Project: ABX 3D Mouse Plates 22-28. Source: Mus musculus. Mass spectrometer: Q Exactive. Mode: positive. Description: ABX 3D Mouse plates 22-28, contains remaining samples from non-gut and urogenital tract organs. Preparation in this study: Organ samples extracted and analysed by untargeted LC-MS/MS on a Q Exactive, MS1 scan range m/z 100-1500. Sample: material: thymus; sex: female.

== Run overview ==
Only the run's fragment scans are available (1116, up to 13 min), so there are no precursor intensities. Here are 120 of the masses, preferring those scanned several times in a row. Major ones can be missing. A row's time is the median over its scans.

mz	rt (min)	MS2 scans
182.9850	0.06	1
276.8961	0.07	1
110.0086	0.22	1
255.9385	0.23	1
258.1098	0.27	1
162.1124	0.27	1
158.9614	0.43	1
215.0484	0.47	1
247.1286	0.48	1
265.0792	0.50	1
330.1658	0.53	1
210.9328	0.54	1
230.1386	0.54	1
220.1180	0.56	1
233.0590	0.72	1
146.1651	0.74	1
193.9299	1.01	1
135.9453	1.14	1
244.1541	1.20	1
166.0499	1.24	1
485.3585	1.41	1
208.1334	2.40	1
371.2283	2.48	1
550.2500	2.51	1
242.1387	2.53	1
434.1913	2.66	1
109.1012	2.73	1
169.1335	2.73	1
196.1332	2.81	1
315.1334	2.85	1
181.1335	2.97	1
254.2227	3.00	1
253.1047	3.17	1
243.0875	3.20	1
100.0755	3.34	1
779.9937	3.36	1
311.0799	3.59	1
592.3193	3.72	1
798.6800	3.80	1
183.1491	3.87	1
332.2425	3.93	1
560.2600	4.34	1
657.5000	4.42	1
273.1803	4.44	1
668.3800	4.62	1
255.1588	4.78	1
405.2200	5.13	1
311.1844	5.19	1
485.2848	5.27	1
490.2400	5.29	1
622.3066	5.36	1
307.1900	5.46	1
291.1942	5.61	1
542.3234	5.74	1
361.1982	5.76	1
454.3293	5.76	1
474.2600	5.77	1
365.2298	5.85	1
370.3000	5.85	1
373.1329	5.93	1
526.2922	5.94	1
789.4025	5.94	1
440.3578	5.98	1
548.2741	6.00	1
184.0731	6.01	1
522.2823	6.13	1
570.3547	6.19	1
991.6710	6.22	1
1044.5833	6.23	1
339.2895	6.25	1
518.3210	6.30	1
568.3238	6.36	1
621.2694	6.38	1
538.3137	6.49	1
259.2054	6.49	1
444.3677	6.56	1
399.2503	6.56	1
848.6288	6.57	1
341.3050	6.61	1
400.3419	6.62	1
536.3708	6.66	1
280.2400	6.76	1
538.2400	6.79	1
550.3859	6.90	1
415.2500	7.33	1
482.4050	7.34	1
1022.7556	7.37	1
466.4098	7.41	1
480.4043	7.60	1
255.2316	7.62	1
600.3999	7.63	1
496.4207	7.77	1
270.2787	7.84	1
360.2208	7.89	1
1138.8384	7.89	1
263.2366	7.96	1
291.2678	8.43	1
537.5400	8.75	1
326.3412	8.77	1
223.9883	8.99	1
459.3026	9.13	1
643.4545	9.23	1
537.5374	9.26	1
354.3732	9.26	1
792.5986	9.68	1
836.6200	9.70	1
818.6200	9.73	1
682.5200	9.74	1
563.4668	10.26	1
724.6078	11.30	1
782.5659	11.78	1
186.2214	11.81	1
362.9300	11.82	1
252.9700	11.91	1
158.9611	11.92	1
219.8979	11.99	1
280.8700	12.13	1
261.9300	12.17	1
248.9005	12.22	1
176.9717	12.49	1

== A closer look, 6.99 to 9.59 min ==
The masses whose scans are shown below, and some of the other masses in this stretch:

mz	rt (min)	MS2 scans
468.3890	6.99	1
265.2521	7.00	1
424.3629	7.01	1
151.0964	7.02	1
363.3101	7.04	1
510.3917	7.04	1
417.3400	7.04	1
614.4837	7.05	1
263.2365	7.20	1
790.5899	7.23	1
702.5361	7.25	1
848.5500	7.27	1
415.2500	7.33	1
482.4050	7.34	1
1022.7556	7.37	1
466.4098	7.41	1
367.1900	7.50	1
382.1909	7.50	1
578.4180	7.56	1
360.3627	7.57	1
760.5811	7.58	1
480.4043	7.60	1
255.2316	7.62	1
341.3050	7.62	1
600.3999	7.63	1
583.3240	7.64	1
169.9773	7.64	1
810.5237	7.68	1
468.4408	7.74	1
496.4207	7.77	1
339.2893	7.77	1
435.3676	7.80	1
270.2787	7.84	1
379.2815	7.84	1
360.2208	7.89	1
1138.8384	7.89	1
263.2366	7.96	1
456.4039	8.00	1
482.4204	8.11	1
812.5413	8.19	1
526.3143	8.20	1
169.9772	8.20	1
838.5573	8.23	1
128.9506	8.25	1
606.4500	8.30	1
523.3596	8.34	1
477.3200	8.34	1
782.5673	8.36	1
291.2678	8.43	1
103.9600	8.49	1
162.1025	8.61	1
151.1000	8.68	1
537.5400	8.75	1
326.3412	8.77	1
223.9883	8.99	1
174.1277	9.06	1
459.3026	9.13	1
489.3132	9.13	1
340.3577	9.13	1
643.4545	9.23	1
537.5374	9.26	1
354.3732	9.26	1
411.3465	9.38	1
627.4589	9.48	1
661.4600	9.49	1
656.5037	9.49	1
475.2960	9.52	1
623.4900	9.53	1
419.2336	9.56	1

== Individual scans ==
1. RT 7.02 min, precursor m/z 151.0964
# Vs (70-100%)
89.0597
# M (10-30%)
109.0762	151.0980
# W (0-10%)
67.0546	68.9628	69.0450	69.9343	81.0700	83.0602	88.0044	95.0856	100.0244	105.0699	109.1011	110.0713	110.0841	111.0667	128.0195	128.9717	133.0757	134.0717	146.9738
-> Likely formula C6H14O4 ([M+H]+, ion C6H15O4+). Confidence 0.98.
Chance of each structure for C6H14O4 [M+H]+:
- Triethylene glycol, OCCOCCOCCO 0.47
- not listed 0.53
Assigned peaks:
- 89.0597: C4H9O2+ loss of C2H6O2
- 151.0980: C6H15O4+ precursor

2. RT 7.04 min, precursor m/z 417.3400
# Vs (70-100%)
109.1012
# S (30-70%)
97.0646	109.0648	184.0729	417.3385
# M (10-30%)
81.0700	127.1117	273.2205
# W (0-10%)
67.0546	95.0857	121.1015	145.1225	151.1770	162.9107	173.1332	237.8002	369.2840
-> Small ions: 145.1225 C8H17O2+, 127.1117 C8H15O+, 109.1012 C8H13+, 109.0648 C7H9O+, 97.0646 C6H9O+, 95.0857 C7H11+, 81.0700 C6H9+, 67.0546 C5H7+. No formula scored well. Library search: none.

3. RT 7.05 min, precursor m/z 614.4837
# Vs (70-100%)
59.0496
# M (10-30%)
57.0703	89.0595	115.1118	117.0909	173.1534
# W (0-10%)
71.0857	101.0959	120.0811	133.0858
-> Likely formula C31H64O10 ([M+NH4]+, ion C31H68NO10+). Confidence 0.94. Class: Organooxygen compounds.
Chance of each structure for C31H64O10 [M+NH4]+:
- CCCCOCC(C)OCC(C)OCC(C)OCC(C)OCC(C)OCC(C)OCC(C)OCC(C)OCC(C)O 0.46
- CCCCOC(C)COC(C)COC(C)COC(C)COC(C)COC(C)COC(C)COC(C)COC(C)CO 0.09
- not listed 0.45
Assigned peaks:
- 57.0703: C4H9+
- 59.0496: C3H7O+
- 89.0595: C4H9O2+
- 115.1118: C7H15O+
- 117.0909: C6H13O2+
- 133.0858: C6H13O3+
- 173.1534: C10H21O2+

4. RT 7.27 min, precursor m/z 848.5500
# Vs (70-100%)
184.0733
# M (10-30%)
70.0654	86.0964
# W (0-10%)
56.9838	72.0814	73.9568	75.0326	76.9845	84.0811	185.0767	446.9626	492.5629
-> Small ions: 86.0964 C5H12N+, 70.0654 C4H8N+. No formula scored well. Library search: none.

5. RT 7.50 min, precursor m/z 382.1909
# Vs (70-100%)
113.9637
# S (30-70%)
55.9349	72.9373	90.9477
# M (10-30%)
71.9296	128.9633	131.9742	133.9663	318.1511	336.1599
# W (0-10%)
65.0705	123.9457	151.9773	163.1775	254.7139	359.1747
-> Reads as iron adduct ion (FeC18H34N2O3+). Confidence 0.76.

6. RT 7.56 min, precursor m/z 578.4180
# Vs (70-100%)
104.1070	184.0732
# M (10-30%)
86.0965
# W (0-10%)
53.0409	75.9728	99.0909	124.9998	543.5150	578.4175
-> Lipid: LPC 22:1 (C30H60NO7P, [M+H]+). Double-bond position and branching are not determined.
Assigned peaks:
- 86.0965: C5H12N+
- 104.1070: C5H14NO+
- 124.9998: C2H6O4P+
- 184.0732: C5H15NO4P+
- 578.4175: C30H61NO7P+ precursor

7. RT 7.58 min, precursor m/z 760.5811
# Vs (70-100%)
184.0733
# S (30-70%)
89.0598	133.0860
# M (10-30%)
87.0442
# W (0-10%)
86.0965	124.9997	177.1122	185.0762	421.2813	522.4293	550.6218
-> phosphatidylcholine; PC 34:1; C42H82NO8P; [M+H]+.
Assigned peaks:
- 86.0965: C5H12N+
- 87.0442: C4H7O2+
- 184.0733: C5H15NO4P+

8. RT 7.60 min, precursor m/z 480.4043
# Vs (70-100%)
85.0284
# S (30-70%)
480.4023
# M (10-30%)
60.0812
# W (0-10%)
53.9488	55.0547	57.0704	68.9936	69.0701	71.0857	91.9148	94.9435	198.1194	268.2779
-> The ion is C29H54NO4+. Confidence 0.98. Class: Fatty Acyls.
Assigned peaks:
- 60.0812: C3H10N+
- 69.0701: C5H9+
- 85.0284: C4H5O2+
- 480.4023: C29H54NO4+ precursor

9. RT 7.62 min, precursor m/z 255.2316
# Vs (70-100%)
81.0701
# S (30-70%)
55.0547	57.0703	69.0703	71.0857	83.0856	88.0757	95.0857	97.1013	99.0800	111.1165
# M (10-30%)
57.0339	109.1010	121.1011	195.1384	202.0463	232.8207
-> The ion is C16H31O2+. Confidence 1.00.
Assigned peaks:
- 55.0547: C4H7+
- 57.0339: C3H5O+
- 57.0703: C4H9+
- 69.0703: C5H9+
- 71.0857: C5H11+
- 81.0701: C6H9+
- 83.0856: C6H11+
- 95.0857: C7H11+
- 97.1013: C7H13+
- 99.0800: C6H11O+
- 109.1010: C8H13+
- 111.1165: C8H15+
- 121.1011: C9H13+

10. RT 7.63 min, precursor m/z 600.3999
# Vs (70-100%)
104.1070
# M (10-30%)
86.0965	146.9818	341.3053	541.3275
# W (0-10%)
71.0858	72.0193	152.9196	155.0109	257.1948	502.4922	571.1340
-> Comes out with scan 6, and the two masses fit one molecule, C30H60NO7P, as [M+H]+ there and [M+Na]+ here. Probably LPC 22:1, C30H60NO7P, as [M+Na]+. Confidence 0.89.
Assigned peaks:
- 71.0858: C5H11+
- 86.0965: C5H12N+
- 104.1070: C5H14NO+
- 146.9818: C2H5NaO4P+
- 341.3053: C21H41O3+
- 541.3275: C27H51NaO7P+ loss of C3H9N

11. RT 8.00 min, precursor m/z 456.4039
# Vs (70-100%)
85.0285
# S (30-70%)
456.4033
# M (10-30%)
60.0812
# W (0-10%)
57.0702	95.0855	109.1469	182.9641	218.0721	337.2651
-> The ion is C27H54NO4+. Confidence 1.00. Class: Fatty Acyls.
Assigned peaks:
- 60.0812: C3H10N+
- 85.0285: C4H5O2+
- 456.4033: C27H54NO4+ precursor

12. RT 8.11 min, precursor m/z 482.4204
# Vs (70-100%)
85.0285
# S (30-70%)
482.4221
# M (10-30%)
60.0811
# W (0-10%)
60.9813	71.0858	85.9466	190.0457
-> The ion is C29H56NO4+. Confidence 0.99. Class: Fatty Acyls.
Assigned peaks:
- 60.0811: C3H10N+
- 85.0285: C4H5O2+
- 482.4221: C29H56NO4+ precursor

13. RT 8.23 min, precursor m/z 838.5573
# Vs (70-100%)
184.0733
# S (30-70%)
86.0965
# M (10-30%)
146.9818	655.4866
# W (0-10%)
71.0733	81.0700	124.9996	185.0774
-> The ion is C46H81NO10P+. Confidence 0.97. Class: Glycerophospholipids.
Assigned peaks:
- 86.0965: C5H12N+
- 184.0733: C5H15NO4P+
- 655.4866: C41H68O4P+

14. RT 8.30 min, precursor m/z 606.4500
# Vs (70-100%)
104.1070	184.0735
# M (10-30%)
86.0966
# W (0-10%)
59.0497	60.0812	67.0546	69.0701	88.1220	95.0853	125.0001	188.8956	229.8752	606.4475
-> lysophosphatidylcholine; LPC 24:1; C32H64NO7P; [M+H]+.
Assigned peaks:
- 86.0966: C5H12N+
- 95.0853: C7H11+
- 104.1070: C5H14NO+
- 184.0735: C5H15NO4P+
- 606.4475: C32H65NO7P+ precursor

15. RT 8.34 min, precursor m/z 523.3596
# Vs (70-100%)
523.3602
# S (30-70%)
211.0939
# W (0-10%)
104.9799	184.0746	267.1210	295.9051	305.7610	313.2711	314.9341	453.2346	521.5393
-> The ion is C28H52NaO7+. A better scan would help confirm this.

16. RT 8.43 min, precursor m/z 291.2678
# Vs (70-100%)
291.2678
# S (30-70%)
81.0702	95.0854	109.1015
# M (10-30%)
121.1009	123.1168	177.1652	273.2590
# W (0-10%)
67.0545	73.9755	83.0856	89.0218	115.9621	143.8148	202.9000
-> The ion is C20H35O+. Confidence 1.00.
Assigned peaks:
- 67.0545: C5H7+
- 81.0702: C6H9+
- 83.0856: C6H11+
- 95.0854: C7H11+
- 109.1015: C8H13+
- 121.1009: C9H13+
- 123.1168: C9H15+
- 291.2678: C20H35O+ precursor

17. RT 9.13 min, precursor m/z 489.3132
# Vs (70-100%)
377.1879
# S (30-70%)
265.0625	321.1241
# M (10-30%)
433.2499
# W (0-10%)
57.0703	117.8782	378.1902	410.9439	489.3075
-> Likely formula C29H45O4P ([M+H]+, ion C29H46O4P+). Confidence 0.96.
Assigned peaks:
- 57.0703: C4H9+
- 265.0625: C13H14O4P+
- 321.1241: C17H22O4P+
- 377.1879: C21H30O4P+
- 433.2499: C25H38O4P+ loss of C4H8
- 489.3075: C29H46O4P+ precursor

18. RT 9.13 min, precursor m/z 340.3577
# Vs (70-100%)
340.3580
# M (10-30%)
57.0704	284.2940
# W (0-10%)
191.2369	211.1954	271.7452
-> The ion is C22H46NO+. Confidence 0.93.
Chance of each structure for C22H45NO [M+H]+:
- Docosanamide, CCCCCCCCCCCCCCCCCCCCCC(N)=O 0.22
- N-butyloctadecanamide, CCCCCCCCCCCCCCCCCC(=O)NCCCC 0.05
- not listed 0.73
Assigned peaks:
- 57.0704: C4H9+
- 284.2940: C18H38NO+ loss of C4H8
- 340.3580: C22H46NO+ precursor

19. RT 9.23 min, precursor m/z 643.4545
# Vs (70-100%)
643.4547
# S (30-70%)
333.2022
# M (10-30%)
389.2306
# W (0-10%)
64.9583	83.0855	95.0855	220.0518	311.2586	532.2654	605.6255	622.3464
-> Small ions: 95.0855 C7H11+, 83.0855 C6H11+. No formula scored well. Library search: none.

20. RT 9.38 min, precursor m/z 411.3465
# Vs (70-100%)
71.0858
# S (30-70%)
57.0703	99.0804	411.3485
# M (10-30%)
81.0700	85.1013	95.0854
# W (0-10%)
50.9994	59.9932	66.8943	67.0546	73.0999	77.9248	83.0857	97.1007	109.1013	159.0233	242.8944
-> Likely formula C25H48O5 ([M+H-H2O]+, ion C25H47O4+). Confidence 0.96. Class: Glycerolipids.
Assigned peaks:
- 57.0703: C4H9+
- 67.0546: C5H7+
- 71.0858: C5H11+
- 81.0700: C6H9+
- 83.0857: C6H11+
- 85.1013: C6H13+
- 95.0854: C7H11+
- 97.1007: C7H13+
- 99.0804: C6H11O+
- 109.1013: C8H13+
- 411.3485: C25H47O4+ precursor

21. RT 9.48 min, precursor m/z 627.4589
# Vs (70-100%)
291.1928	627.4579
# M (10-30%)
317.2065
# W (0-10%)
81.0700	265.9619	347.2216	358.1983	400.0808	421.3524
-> Tentative composition C37H64NaO6+. This ion alone may not settle the call. Confidence 0.73.
Assigned peaks:
- 81.0700: C6H9+
- 291.1928: C16H28NaO3+
- 347.2216: C21H31O4+
- 421.3524: C23H49O6+
- 627.4579: C37H64NaO6+ precursor

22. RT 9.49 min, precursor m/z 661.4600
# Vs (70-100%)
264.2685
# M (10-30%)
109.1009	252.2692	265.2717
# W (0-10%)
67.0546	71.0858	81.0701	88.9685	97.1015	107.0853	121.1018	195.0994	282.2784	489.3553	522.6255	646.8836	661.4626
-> Small ions: 109.1009 C8H13+, 67.0546 C5H7+. No formula scored well. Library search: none.

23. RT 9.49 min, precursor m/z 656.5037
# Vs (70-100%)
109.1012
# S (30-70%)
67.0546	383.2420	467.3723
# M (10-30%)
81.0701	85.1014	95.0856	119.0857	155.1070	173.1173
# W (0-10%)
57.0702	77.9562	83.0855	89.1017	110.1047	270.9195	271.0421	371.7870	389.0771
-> Small ions: 173.1173 C9H17O3+, 155.1070 C9H15O2+, 119.0857 C9H11+, 109.1012 C8H13+, 95.0856 C7H11+, 85.1014 C6H13+, 83.0855 C6H11+, 81.0701 C6H9+, 67.0546 C5H7+, 57.0702 C4H9+. No formula scored well. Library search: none.

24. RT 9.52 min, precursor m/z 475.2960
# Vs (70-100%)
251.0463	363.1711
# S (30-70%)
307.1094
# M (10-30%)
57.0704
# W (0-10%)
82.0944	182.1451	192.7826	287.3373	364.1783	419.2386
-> Tentatively bis(2,4-ditert-butylphenyl) hydrogen phosphate, CC(C)(C)c1ccc(OP(=O)(O)Oc2ccc(C(C)(C)C)cc2C(C)(C)C)c(C(C)(C)C)c1 (C28H43O4P, [M+H]+). Confidence 0.58. Class: Organic phosphoric acids and derivatives.
Chance of each structure for C28H43O4P [M+H]+:
- bis(2,4-ditert-butylphenyl) hydrogen phosphate, CC(C)(C)c1ccc(OP(=O)(O)Oc2ccc(C(C)(C)C)cc2C(C)(C)C)c(C(C)(C)C)c1 0.58
- not listed 0.42
Assigned peaks:
- 57.0704: C4H9+
- 251.0463: C12H12O4P+
- 307.1094: C16H20O4P+
- 363.1711: C20H28O4P+

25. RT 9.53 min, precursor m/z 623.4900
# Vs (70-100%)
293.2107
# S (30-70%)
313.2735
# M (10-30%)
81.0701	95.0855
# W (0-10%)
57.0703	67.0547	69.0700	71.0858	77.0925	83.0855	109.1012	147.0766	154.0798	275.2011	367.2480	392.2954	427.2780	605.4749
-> The ion is C37H67O7+. Confidence 0.92. Class: Fatty Acyls.
Assigned peaks:
- 57.0703: C4H9+
- 67.0547: C5H7+
- 69.0700: C5H9+
- 71.0858: C5H11+
- 81.0701: C6H9+
- 83.0855: C6H11+
- 95.0855: C7H11+
- 109.1012: C8H13+
- 275.2011: C18H27O2+
- 293.2107: C18H29O3+
- 313.2735: C19H37O3+
- 367.2480: C21H35O5+

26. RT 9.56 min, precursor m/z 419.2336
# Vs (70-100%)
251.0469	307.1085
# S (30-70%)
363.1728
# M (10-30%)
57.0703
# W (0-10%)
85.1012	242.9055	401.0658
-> The ion is C24H36O4P+. Confidence 0.99. Class: Organic phosphoric acids and derivatives. Possibly formed in the source.
Assigned peaks:
- 57.0703: C4H9+
- 85.1012: C6H13+
- 251.0469: C12H12O4P+
- 307.1085: C16H20O4P+
- 363.1728: C20H28O4P+ loss of C4H8

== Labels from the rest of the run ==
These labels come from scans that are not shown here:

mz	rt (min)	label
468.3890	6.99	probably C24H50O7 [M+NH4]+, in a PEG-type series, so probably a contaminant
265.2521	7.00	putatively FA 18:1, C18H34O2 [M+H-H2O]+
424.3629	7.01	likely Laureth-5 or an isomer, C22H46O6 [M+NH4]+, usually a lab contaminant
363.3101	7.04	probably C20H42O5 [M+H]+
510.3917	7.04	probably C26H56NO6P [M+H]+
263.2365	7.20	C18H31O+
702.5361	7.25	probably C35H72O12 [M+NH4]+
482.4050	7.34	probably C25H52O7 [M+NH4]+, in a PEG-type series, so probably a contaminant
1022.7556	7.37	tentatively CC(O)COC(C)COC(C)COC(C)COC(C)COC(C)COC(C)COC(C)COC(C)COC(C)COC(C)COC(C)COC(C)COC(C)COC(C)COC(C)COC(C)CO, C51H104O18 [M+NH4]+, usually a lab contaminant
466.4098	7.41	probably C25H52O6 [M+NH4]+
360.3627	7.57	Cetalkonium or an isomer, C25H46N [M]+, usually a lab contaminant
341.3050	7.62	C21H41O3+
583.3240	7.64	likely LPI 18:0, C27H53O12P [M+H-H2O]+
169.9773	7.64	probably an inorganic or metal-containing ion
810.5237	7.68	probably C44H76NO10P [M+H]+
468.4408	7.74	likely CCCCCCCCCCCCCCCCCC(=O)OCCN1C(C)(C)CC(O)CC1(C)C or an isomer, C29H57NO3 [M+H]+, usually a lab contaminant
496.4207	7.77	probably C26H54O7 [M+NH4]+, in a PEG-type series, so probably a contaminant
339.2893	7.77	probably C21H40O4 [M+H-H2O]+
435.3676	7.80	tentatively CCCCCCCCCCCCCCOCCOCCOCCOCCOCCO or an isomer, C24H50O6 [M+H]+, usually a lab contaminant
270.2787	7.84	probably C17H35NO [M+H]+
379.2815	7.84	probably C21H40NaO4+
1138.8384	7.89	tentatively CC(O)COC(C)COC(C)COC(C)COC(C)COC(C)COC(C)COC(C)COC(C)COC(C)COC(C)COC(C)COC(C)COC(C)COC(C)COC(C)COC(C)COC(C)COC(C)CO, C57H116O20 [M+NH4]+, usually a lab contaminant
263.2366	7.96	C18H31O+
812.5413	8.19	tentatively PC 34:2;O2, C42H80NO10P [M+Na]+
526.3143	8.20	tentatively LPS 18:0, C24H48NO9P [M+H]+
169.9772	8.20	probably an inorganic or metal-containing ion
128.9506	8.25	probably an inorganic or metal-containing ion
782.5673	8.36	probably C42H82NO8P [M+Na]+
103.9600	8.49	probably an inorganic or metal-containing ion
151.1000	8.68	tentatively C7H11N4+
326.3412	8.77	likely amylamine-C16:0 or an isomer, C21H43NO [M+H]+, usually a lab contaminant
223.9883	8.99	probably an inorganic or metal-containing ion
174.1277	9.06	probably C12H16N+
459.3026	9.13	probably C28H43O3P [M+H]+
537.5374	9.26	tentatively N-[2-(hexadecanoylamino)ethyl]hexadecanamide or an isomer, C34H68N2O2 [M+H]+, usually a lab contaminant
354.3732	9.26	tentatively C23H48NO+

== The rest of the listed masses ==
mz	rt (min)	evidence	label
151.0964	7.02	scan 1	probably C6H14O4 [M+H]+
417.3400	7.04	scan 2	no label
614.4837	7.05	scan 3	probably C31H64O10 [M+NH4]+, in a PEG-type series, so probably a contaminant
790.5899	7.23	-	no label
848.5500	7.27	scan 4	no label
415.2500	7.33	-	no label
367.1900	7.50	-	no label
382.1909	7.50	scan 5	probably an iron adduct ion
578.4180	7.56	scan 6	LPC 22:1, C30H60NO7P [M+H]+
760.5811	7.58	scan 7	PC 34:1, C42H82NO8P [M+H]+
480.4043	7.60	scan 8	C29H54NO4+
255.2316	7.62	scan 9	C16H31O2+
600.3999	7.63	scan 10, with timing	probably [M+Na]+ of the molecule that gives 578.4180 (LPC 22:1)
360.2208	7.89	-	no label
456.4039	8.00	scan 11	C27H54NO4+
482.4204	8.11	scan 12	C29H56NO4+
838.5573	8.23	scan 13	C46H81NO10P+
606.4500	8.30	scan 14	LPC 24:1, C32H64NO7P [M+H]+
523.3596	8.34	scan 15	probably C28H52NaO7+
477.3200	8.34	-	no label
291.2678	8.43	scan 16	C20H35O+
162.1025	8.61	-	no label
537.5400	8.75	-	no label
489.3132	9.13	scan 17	probably C29H45O4P [M+H]+
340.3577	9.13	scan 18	C22H46NO+
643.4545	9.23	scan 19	no label
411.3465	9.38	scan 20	probably C25H48O5 [M+H-H2O]+
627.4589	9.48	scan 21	tentatively C37H64NaO6+
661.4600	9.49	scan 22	no label
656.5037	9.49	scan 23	no label
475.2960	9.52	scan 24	tentatively bis(2,4-ditert-butylphenyl) hydrogen phosphate, C28H43O4P [M+H]+, usually a lab contaminant
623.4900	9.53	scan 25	C37H67O7+
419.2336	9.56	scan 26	C24H36O4P+

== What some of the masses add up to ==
- At 7.56 min, 2 masses probably come from one molecule, LPC 22:1 (C30H60NO7P): 578.4180 [M+H]+ and 600.3999 [M+Na]+.